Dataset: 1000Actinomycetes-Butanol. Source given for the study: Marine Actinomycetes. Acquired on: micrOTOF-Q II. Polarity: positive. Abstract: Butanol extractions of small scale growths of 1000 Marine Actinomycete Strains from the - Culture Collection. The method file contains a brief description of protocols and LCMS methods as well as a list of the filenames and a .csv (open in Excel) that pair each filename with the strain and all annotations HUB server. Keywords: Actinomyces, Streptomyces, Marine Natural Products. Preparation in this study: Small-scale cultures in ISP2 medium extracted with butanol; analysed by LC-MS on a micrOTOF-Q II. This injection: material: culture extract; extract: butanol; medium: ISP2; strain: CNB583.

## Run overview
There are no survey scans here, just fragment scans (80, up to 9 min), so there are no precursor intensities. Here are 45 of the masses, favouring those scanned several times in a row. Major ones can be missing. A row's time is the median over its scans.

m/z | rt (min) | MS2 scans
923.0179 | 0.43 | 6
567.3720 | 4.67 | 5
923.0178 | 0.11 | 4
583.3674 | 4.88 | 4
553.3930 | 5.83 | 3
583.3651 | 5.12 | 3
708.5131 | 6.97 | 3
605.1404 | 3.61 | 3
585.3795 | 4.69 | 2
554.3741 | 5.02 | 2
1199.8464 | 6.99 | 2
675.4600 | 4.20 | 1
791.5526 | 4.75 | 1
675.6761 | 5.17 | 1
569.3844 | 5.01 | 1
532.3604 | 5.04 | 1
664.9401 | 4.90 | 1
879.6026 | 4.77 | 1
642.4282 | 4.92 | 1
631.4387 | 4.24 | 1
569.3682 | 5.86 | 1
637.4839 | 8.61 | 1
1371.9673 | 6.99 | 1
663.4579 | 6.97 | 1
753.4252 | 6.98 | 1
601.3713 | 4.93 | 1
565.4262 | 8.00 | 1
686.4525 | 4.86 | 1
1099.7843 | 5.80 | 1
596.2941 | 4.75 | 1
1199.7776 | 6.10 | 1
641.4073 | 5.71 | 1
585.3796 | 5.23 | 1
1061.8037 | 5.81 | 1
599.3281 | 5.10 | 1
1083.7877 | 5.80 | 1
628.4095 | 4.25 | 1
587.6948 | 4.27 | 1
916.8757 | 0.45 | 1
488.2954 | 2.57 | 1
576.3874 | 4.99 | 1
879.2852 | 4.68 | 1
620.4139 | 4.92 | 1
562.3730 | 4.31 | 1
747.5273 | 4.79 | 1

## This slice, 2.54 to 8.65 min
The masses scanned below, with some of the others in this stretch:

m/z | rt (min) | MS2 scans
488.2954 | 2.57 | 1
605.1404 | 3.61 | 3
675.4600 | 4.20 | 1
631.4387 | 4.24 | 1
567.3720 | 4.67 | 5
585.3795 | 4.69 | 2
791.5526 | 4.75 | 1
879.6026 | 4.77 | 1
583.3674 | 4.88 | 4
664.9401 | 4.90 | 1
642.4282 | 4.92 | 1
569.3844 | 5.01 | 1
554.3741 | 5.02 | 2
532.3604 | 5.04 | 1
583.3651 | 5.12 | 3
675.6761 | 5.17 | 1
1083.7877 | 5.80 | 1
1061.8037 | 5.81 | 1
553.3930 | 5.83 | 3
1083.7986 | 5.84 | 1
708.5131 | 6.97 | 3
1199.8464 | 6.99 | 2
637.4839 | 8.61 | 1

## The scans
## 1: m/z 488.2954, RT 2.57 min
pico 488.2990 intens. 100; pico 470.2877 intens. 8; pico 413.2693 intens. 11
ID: Likely glycocholic acid, CC(CCC(=O)NCC(=O)O)C1CCC2C3C(O)CC4CC(O)CCC4(C)C3CC(O)C12C or a close isomer (C26H43NO6, [M+Na]+). Class: Steroids and steroid derivatives. Another ion of the same compound would help confirm this.
Annotated peaks:
- 488.2990 precursor
- 470.2877 C26H41NNaO5+ (H2O lost)

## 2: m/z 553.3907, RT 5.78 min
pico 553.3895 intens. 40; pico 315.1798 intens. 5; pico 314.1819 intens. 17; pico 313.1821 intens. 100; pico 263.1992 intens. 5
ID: Ion C30H58NaO5S+, likely [M+Na]+ of C30H58O5S; structure open.
Candidates for C30H58O5S [M+Na]+, with the chance of each:
- Didodecyl 3,3'-sulphinylbispropionate, CCCCCCCCCCCCOC(=O)CC[S+]([O-])CCC(=O)OCCCCCCCCCCCC 37%
- other 63%

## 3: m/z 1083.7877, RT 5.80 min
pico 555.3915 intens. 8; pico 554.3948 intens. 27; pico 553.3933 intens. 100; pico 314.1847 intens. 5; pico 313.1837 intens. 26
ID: Ion formula probably C60H116NaO10S2+. Another ion of the same compound would help confirm this. Some main peaks are unassigned, so the spectrum may be mixed.

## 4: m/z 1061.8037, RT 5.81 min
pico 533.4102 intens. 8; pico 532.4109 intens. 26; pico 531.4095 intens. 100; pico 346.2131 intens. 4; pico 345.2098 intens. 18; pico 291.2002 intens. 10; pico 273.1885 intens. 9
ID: Ion formula probably C60H117O10S2+. Some main peaks are unassigned, so the spectrum may be mixed.

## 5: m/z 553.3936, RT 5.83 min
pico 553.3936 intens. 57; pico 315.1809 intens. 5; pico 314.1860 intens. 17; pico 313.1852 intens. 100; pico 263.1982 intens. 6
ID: Ion C30H58NaO5S+, likely [M+Na]+ of C30H58O5S; structure open.
Annotated peaks:
- 553.3936 precursor
- 313.1852 C17H29O3S+
Candidates for C30H58O5S [M+Na]+, with the chance of each:
- Didodecyl 3,3'-sulphinylbispropionate, CCCCCCCCCCCCOC(=O)CC[S+]([O-])CCC(=O)OCCCCCCCCCCCC 37%
- other 63%

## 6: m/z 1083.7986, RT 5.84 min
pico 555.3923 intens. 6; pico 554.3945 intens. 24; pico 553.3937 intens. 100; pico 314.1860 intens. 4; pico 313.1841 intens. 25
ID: Comes out with scan 2, and together they fit one molecule, C30H58O5S, as [M+Na]+ there and [2M+Na]+ here. The ion is then C60H116NaO10S2+.

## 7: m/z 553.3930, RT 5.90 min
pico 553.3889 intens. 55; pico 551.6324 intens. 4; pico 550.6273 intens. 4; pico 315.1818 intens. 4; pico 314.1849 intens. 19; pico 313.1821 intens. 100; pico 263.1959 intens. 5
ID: Ion C30H58NaO5S+, likely [M+Na]+ of C30H58O5S; structure open.
Annotated peaks:
- 553.3889 precursor
- 263.1959 C15H28NaO2+
Candidates for C30H58O5S [M+Na]+, with the chance of each:
- Didodecyl 3,3'-sulphinylbispropionate, CCCCCCCCCCCCOC(=O)CC[S+]([O-])CCC(=O)OCCCCCCCCCCCC 37%
- other 63%

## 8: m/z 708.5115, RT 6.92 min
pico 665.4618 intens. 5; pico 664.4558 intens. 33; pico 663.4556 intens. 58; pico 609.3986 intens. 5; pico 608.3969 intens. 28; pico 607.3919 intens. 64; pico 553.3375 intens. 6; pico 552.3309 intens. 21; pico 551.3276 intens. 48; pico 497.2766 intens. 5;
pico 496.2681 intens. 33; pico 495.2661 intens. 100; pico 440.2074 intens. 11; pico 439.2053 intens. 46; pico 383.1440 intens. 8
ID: Candidate ion formulas, none certain: C37H76NO7P2+ 0.13.

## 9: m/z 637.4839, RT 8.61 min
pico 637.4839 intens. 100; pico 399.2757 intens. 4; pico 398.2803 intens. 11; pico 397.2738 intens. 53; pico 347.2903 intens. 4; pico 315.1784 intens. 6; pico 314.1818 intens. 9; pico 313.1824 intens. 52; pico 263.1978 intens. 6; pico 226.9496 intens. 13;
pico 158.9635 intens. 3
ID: Candidate ion formulas, none certain: C36H65N2O7+ 0.13.

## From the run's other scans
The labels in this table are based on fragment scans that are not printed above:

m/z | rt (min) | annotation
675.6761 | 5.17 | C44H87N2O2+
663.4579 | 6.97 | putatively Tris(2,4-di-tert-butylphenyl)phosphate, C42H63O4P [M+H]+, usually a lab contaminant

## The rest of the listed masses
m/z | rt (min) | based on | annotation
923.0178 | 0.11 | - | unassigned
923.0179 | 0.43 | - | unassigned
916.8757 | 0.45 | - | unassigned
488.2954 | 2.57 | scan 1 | likely glycocholic acid or an isomer, C26H43NO6 [M+Na]+
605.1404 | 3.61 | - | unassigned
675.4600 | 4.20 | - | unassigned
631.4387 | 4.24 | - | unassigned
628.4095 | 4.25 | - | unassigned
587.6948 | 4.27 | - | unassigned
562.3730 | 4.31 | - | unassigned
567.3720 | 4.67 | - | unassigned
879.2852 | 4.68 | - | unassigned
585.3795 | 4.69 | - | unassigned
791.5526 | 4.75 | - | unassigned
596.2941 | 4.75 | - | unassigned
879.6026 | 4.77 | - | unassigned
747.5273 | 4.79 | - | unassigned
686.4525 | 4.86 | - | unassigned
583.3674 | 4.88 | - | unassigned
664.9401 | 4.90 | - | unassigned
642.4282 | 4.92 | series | probably an ethoxylated polymer, in a series 44.026 Da apart in neutral mass
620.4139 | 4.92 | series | probably an ethoxylated polymer, in a series 44.026 Da apart in neutral mass
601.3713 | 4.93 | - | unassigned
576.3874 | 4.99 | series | probably an ethoxylated polymer, in a series 44.026 Da apart in neutral mass
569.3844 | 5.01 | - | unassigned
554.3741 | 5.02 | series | probably an ethoxylated polymer, in a series 44.026 Da apart in neutral mass
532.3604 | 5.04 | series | probably an ethoxylated polymer, in a series 44.026 Da apart in neutral mass
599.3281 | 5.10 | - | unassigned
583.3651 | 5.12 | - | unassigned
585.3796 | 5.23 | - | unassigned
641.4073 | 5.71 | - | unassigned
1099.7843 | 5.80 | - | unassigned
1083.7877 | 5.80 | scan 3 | tentatively C60H116NaO10S2+ (the spectrum may be mixed)
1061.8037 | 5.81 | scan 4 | tentatively C60H117O10S2+ (the spectrum may be mixed)
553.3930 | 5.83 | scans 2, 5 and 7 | probably C30H58O5S [M+Na]+
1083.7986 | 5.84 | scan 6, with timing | probably [2M+Na]+ of the molecule that gives 553.3930 (C30H58O5S)
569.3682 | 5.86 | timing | probably [M+K]+ of the molecule that gives 553.3930 (C30H58O5S)
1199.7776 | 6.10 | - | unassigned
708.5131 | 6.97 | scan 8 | unassigned
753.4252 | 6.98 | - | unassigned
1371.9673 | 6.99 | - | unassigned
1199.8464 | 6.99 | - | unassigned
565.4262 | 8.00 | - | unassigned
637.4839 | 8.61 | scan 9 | unassigned

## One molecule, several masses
- At 5.83 min, 3 masses probably come from one molecule, C30H58O5S: 553.3930 [M+Na]+, 569.3682 [M+K]+ and 1083.7986 [2M+Na]+.